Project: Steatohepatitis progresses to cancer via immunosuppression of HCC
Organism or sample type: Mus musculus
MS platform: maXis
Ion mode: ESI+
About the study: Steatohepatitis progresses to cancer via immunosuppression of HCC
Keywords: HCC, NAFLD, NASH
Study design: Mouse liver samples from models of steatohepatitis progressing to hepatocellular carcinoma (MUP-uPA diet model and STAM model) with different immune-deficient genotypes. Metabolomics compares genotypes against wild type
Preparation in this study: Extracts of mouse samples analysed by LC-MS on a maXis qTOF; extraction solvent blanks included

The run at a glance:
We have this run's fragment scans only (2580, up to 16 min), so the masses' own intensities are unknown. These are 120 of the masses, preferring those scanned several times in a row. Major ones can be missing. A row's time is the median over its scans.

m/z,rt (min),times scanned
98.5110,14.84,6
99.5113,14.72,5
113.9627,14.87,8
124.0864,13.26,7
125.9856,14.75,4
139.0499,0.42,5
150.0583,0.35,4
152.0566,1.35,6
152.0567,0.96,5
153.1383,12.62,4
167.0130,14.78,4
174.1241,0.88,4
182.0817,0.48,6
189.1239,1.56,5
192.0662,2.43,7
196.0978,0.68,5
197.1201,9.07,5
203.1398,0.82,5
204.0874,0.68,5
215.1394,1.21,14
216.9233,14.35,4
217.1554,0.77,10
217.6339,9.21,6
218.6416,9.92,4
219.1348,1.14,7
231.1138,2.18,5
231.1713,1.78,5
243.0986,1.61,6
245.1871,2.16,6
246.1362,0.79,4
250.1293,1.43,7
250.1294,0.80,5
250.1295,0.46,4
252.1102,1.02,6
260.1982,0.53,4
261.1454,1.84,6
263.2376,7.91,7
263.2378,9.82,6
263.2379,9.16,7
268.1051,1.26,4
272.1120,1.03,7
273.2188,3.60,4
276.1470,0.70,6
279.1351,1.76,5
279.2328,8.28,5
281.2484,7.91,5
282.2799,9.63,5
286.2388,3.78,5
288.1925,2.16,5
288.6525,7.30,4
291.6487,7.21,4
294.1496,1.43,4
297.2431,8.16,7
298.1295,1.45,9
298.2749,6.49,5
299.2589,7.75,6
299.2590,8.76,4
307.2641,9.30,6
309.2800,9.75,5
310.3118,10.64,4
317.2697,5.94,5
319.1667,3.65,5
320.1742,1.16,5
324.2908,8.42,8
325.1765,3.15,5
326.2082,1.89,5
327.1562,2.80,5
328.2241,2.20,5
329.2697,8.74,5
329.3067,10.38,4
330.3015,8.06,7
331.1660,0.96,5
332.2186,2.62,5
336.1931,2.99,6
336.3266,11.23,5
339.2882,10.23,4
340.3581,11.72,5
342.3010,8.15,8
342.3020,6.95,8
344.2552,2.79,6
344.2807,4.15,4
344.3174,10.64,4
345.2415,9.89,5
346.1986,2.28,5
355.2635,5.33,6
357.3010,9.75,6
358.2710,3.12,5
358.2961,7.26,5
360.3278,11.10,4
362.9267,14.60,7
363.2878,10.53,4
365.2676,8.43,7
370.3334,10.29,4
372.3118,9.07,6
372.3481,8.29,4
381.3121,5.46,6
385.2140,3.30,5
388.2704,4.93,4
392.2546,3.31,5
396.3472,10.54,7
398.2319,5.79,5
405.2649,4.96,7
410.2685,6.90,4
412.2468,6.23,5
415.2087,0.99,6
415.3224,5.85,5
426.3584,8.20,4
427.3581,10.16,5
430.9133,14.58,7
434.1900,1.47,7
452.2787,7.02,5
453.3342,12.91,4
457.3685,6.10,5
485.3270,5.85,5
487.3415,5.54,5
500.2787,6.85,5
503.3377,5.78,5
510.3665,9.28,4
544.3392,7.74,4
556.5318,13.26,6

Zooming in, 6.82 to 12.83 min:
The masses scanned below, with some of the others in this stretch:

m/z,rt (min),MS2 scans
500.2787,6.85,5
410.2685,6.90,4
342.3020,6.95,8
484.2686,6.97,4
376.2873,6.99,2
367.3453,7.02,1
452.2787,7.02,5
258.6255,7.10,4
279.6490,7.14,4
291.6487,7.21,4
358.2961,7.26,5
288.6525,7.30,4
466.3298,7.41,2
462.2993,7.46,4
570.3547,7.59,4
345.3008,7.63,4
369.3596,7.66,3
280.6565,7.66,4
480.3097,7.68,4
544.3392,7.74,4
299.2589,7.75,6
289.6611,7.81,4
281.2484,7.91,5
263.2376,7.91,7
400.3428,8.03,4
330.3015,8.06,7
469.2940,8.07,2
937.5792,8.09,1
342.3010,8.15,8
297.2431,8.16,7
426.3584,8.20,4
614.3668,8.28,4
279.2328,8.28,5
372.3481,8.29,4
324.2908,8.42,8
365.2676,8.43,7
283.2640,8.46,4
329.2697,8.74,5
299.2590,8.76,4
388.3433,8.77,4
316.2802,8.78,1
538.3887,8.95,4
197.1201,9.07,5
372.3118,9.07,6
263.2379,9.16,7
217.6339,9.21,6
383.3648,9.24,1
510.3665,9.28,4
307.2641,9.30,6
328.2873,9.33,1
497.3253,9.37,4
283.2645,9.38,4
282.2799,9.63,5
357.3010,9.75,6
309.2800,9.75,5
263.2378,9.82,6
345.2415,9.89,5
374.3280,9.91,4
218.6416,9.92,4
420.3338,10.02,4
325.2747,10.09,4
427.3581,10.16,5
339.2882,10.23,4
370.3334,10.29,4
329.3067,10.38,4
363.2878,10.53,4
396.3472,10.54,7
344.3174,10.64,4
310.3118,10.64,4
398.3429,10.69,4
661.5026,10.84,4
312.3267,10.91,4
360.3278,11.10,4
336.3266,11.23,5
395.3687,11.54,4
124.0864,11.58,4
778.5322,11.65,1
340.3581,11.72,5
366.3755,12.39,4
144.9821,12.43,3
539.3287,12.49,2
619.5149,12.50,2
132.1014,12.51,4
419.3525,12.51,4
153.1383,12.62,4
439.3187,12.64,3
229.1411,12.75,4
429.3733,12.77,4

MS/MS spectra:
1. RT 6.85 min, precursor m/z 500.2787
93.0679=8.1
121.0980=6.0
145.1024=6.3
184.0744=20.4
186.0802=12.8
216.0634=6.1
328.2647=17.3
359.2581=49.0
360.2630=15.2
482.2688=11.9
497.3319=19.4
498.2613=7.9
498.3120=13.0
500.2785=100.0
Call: Tentative composition C25H43NO7P+. Confidence 0.83.
Annotated peaks:
216.0634 C5H15NO6P+
328.2647 C22H34NO+
359.2581 C23H35O3+
482.2688 C25H41NO6P+ loss of H2O
500.2785 C25H43NO7P+ (precursor)

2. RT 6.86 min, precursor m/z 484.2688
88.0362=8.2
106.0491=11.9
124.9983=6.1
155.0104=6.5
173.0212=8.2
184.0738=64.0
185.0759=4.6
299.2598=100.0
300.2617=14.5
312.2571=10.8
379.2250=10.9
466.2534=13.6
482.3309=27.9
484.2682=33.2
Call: A weak lead: LPS 15:0, C21H42NO9P, [M+H]+. Confidence 0.64.
Annotated peaks:
106.0491 C3H8NO3+
155.0104 C3H8O5P+
173.0212 C3H10O6P+
184.0738 C5H15NO4P+
299.2598 C18H35O3+
379.2250 C18H36O6P+
466.2534 C21H41NO8P+ loss of H2O
484.2682 C21H43NO9P+ (precursor)

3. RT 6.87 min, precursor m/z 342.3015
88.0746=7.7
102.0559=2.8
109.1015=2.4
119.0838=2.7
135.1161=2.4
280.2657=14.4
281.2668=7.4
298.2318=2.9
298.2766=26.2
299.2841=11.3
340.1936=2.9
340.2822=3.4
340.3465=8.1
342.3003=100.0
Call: Tentative composition C20H40NO3+. This scan alone may not settle the call.

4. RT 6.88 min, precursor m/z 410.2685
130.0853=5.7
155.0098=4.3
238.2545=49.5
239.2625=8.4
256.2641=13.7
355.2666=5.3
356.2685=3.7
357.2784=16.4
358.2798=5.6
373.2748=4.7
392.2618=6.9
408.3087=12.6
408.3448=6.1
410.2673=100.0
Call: Probably LPE O-14:1, C19H40NO6P, as [M+H]+. Confidence 0.79.
Annotated peaks:
130.0853 C6H12NO2+
155.0098 C3H8O5P+
238.2545 C16H32N+
256.2641 C16H34NO+
410.2673 C19H41NO6P+ (precursor)

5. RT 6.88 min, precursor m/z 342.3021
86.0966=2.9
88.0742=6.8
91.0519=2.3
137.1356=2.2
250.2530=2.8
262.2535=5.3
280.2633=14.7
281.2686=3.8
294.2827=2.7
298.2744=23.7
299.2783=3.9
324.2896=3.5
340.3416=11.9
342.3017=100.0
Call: Ion formula C20H40NO3+; adduct and structure open. This scan alone may not settle the call. Confidence 0.96.
Ranked candidates:
CCCCCCC=CCCCC(CCC(C(=O)O)C(C)O)CNC as [M+H]+, p=12%
4-(2-aminoethyl)-2-(1-hydroxyethyl)hexadec-9-enoic acid, CCCCCCC=CCCCCC(CCN)CC(C(=O)O)C(C)O as [M+H]+, p=6%
C=CC(C)(O)CCC1C(C)(O)CCC2C(C)(CO)CCCC12C as [M+NH4]+, p=5%
not listed, p=77%
Annotated peaks:
86.0966 C5H12N+
250.2530 C17H32N+ loss of C3H8O3
262.2535 C18H32N+
280.2633 C18H34NO+ loss of C2H6O2
298.2744 C18H36NO2+ loss of C2H4O
324.2896 C20H38NO2+ loss of H2O
342.3017 C20H40NO3+ (precursor)

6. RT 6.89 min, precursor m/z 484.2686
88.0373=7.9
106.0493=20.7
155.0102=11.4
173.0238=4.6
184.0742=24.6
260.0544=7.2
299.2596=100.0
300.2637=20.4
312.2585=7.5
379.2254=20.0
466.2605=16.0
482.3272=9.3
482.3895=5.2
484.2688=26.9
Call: A weak lead: LPS 15:0, C21H42NO9P, [M+H]+. Confidence 0.53.
Annotated peaks:
106.0493 C3H8NO3+
155.0102 C3H8O5P+
184.0742 C5H15NO4P+
299.2596 C18H35O3+
379.2254 C18H36O6P+
484.2688 C21H43NO9P+ (precursor)

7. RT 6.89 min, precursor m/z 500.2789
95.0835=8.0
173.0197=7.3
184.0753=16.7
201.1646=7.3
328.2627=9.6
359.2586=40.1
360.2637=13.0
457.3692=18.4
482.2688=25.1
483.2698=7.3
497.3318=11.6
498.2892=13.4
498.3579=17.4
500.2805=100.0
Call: Tentative composition C25H43NO7P+.

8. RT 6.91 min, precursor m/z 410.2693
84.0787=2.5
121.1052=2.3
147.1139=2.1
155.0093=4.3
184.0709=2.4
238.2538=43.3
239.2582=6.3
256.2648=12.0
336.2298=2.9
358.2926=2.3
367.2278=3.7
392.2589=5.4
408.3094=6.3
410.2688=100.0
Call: Probably LPE O-14:1, C19H40NO6P, as [M+H]+. This scan alone may not settle the call. Confidence 0.79.
Annotated peaks:
155.0093 C3H8O5P+
238.2538 C16H32N+
256.2648 C16H34NO+
336.2298 C16H35NO4P+ loss of C3H6O2
392.2589 C19H39NO5P+ loss of H2O
410.2688 C19H41NO6P+ (precursor)

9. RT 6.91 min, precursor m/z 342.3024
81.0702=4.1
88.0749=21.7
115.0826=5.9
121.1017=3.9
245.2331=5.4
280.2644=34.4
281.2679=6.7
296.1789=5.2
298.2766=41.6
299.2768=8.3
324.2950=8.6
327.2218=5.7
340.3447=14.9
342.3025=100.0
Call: Tentative composition C20H40NO3+.

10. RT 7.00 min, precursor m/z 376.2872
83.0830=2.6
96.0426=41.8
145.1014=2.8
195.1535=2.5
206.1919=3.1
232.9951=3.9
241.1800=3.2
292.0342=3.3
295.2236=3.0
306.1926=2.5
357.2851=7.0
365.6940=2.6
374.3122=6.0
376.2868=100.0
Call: Tentative composition C23H38NO3+. This scan alone may not settle the call.

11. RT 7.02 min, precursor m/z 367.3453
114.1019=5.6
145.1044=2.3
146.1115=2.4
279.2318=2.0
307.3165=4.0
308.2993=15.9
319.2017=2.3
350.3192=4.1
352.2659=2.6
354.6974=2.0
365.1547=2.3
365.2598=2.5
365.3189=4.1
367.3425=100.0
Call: Tentative composition C21H43N4O+.

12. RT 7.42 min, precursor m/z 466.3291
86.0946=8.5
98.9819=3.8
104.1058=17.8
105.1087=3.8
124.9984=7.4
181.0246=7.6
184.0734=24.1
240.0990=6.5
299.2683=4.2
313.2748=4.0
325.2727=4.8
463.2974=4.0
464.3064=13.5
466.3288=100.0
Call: A weak lead: LPC O-15:1, C23H48NO6P, [M+H]+. This scan alone may not settle the call. Confidence 0.68.
Annotated peaks:
104.1058 C5H14NO+
184.0734 C5H15NO4P+
240.0990 C8H19NO5P+
313.2748 C19H37O3+
325.2727 C20H37O3+
466.3288 C23H49NO6P+ (precursor)

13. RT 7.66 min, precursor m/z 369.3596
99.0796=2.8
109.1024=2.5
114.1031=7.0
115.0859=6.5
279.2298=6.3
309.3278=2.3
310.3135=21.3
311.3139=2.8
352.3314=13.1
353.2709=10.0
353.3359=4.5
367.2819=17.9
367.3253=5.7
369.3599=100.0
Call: Ion C21H45N4O+, likely [M+H]+ of C21H44N4O; structure open.

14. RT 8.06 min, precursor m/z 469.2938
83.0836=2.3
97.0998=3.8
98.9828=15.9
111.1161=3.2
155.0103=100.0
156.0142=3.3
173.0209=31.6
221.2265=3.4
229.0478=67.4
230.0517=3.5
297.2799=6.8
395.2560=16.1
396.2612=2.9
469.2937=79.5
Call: Lipid LPG O-16:1 (C22H45O8P, [M+H]+); chains and positions are not fixed. Confidence 0.94.
Annotated peaks:
155.0103 C3H8O5P+
173.0209 C3H10O6P+
229.0478 C6H14O7P+
297.2799 C19H37O2+
395.2560 C19H40O6P+ loss of C3H6O2
469.2937 C22H46O8P+ (precursor)

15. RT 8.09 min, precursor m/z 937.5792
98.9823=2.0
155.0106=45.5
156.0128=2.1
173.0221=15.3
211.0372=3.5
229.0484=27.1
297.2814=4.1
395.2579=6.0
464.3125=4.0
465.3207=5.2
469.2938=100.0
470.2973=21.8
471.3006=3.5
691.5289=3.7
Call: Appears at about the same time as scan 14, and the two masses fit one molecule, C22H45O8P, as [M+H]+ there and [2M+H]+ here. The ion is then C44H91O16P2+.
Annotated peaks:
155.0106 C3H8O5P+
465.3207 C27H45O6+

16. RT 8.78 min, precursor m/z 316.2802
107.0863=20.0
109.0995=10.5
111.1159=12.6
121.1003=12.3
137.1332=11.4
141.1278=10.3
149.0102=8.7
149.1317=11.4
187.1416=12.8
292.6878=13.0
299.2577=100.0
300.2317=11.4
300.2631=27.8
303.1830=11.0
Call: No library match. No formula scored well. By mass alone: 111.1159 C8H15+, 107.0863 C8H11+.

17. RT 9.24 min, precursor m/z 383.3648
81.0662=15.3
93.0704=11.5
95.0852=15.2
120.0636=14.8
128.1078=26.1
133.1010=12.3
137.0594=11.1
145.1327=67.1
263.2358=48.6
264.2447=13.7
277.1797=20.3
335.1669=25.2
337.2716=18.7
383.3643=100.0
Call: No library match. Ranked ion formulas (unconfirmed): C23H47N2O2+, score 0.11. By mass alone: 133.1010 C10H13+, 128.1078 C7H14NO+, 95.0852 C7H11+, 93.0704 C7H9+.

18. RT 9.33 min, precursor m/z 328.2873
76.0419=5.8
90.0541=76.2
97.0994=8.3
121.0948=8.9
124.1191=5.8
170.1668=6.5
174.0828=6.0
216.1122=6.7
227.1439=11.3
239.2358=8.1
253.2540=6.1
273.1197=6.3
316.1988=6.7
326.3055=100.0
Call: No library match. No formula scored well. By mass alone: 90.0541 C3H8NO2+.

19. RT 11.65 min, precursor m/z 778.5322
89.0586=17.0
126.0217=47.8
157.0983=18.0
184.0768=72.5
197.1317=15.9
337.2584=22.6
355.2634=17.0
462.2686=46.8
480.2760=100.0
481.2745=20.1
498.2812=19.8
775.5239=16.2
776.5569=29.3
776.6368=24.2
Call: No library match. No formula scored well. By mass alone: 89.0586 C4H9O2+.

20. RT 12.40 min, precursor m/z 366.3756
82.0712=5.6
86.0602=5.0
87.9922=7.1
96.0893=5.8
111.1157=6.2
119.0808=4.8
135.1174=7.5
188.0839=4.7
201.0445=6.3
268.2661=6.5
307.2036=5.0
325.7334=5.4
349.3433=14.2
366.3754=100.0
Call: Tentative composition C24H48NO+. This scan alone may not settle the call.

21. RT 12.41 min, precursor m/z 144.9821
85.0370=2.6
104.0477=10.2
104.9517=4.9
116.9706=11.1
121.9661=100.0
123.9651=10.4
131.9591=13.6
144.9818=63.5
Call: Likely inorganic or metal-containing ion. Confidence 0.80.

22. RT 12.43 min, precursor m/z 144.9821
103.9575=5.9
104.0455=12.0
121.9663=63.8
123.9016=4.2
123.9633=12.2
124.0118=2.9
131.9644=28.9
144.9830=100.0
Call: Likely inorganic or metal-containing ion. This scan alone may not settle the call. Confidence 0.77.

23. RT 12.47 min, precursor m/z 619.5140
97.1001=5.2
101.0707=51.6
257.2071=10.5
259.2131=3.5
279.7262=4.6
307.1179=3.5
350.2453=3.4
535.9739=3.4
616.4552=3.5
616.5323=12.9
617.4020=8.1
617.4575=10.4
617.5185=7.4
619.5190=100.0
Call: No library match. No formula scored well. By mass alone: 101.0707 C4H9N2O+, 97.1001 C7H13+.

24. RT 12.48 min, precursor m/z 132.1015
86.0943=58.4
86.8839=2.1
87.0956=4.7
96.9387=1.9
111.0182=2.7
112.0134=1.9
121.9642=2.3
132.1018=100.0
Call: Tentative composition C6H14NO2+. This scan alone may not settle the call.

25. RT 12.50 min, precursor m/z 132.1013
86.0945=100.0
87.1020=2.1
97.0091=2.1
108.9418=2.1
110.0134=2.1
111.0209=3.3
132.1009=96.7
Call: Tentative composition C6H14NO2+. This scan alone may not settle the call.

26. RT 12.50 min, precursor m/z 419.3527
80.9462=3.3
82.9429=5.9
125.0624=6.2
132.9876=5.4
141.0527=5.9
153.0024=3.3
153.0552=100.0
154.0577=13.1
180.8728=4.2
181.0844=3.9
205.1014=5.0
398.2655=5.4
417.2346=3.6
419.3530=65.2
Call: Tentative composition C27H47O3+. This scan alone may not settle the call. Confidence 0.79.
Annotated peaks:
153.0552 C8H9O3+
419.3530 C27H47O3+ (precursor)

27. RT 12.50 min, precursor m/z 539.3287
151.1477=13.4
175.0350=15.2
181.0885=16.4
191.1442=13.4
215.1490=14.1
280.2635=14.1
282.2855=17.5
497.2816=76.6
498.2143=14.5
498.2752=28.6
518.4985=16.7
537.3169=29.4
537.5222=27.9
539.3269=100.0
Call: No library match. No formula scored well. Losses from the precursor: C3H6 to 497.2816. By mass alone: 151.1477 C11H19+.

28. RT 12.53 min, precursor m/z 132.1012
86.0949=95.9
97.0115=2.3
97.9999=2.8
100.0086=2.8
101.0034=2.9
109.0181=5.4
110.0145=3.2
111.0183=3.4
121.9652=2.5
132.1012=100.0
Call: Tentative composition C6H14NO2+. This scan alone may not settle the call.

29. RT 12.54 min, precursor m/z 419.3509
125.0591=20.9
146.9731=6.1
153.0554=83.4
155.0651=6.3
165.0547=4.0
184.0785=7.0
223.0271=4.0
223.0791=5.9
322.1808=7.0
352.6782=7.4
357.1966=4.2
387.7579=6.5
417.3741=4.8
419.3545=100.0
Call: Ion C27H47O3+, likely [M+H]+ of C27H46O3; structure open. This scan alone may not settle the call. Confidence 0.81.
Ranked candidates for C27H46O3 [M+H]+:
CCCCCCCCCCCCCCCCCCCCC1=CC(=O)C=C(OC)C1=O (in silico), p=7%
COc1c(O)cc(O)cc1CCC(C)CCCC(C)CCCC(C)CCC=C(C)C, p=3%
not listed, p=90%
Annotated peaks:
125.0591 C7H9O2+
153.0554 C8H9O3+
165.0547 C9H9O3+
419.3545 C27H47O3+ (precursor)

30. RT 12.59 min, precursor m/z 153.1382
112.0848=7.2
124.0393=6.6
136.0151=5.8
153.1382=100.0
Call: Tentative composition C9H17N2+. This scan alone may not settle the call.

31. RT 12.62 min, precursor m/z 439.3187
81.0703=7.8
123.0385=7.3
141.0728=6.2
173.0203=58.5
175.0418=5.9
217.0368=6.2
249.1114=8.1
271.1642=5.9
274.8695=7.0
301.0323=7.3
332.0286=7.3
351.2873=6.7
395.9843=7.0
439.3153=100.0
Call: Tentative composition C27H44NaO3+.

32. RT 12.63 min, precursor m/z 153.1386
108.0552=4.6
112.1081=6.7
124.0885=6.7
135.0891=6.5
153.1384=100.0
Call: Tentative composition C9H17N2+.

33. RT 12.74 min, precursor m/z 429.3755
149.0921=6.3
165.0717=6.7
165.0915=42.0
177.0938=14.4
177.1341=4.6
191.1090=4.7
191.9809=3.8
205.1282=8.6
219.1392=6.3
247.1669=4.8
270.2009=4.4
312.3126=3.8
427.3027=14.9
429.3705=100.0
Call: Tentative composition C29H49O2+.

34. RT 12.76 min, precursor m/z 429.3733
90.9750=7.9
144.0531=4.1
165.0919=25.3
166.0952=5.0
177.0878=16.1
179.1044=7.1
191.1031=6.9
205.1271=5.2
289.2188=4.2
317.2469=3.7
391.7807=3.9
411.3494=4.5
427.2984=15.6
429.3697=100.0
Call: Ion formula C29H49O2+; adduct and structure open.

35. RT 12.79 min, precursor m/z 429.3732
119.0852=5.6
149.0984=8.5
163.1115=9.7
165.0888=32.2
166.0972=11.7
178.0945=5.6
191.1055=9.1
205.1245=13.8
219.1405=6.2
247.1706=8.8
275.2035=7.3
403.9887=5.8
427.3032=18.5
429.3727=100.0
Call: Ion formula C29H49O2+; adduct and structure open.

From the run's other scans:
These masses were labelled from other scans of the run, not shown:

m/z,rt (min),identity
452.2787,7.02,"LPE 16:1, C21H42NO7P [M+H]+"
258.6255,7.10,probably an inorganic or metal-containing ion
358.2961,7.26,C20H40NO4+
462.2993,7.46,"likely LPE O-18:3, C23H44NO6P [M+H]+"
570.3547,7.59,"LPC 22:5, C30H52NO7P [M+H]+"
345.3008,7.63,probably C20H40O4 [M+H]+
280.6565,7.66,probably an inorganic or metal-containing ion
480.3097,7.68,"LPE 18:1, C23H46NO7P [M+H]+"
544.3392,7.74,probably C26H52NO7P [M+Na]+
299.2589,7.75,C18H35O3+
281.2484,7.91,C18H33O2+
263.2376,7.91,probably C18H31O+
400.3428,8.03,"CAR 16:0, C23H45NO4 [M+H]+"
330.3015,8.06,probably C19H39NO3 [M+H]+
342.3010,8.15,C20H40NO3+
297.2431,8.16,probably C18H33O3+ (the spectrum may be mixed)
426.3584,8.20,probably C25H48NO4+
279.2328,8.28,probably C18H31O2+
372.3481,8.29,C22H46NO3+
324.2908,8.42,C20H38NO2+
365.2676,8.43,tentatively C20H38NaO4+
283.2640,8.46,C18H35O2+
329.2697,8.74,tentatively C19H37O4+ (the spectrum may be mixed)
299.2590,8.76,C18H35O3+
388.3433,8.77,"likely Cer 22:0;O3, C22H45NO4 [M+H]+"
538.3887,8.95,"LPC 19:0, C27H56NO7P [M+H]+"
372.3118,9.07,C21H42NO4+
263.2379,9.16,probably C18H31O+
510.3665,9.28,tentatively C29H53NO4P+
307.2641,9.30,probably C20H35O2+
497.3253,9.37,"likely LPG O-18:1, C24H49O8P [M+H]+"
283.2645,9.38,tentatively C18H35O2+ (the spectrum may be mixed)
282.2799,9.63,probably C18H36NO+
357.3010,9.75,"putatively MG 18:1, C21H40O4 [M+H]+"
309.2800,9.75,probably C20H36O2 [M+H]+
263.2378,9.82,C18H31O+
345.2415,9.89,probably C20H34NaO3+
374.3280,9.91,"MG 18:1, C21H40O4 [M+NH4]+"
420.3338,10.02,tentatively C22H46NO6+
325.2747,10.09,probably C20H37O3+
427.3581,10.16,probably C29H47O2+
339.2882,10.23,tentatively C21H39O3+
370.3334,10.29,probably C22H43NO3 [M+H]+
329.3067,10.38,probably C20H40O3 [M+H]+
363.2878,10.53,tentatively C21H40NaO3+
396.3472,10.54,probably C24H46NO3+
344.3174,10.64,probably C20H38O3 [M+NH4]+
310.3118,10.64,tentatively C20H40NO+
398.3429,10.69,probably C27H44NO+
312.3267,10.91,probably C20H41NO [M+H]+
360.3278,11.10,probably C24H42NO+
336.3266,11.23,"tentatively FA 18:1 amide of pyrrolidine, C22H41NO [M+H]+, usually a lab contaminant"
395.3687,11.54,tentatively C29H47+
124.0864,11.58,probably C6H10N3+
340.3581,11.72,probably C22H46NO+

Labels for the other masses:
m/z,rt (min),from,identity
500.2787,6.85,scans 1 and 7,tentatively C25H43NO7P+
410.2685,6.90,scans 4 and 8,"likely LPE O-14:1, C19H40NO6P [M+H]+"
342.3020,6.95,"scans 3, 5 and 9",tentatively C20H40NO3+
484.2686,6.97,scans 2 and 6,"tentatively LPS 15:0, C21H42NO9P [M+H]+"
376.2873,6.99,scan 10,tentatively C23H38NO3+
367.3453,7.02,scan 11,tentatively C21H43N4O+
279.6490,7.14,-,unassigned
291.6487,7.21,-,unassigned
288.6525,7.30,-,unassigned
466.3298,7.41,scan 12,"tentatively LPC O-15:1, C23H48NO6P [M+H]+"
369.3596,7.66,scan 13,probably C21H44N4O [M+H]+
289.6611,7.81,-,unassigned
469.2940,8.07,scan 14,"LPG O-16:1, C22H45O8P [M+H]+"
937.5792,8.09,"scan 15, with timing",probably [2M+H]+ of the molecule that gives 469.2940 (LPG O-16:1)
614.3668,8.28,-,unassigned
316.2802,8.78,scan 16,unassigned
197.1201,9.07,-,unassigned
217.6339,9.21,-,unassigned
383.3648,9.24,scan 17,unassigned
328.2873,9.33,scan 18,unassigned
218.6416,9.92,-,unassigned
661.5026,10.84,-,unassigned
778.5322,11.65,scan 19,unassigned
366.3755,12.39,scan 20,tentatively C24H48NO+
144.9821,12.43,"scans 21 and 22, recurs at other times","probably an inorganic or metal-containing ion (perhaps background, or a peak's tail)"
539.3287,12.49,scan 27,unassigned
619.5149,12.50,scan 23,unassigned
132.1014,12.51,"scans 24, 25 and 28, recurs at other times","tentatively C6H14NO2+ (perhaps background, or a peak's tail)"
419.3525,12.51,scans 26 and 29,probably C27H46O3 [M+H]+
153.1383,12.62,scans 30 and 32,tentatively C9H17N2+
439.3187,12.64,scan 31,tentatively C27H44NaO3+
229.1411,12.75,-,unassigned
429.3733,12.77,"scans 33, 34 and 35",tentatively C29H49O2+

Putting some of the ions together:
- At 8.07 min, 2 masses probably come from one molecule, LPG O-16:1 (C22H45O8P): 469.2940 [M+H]+ and 937.5792 [2M+H]+.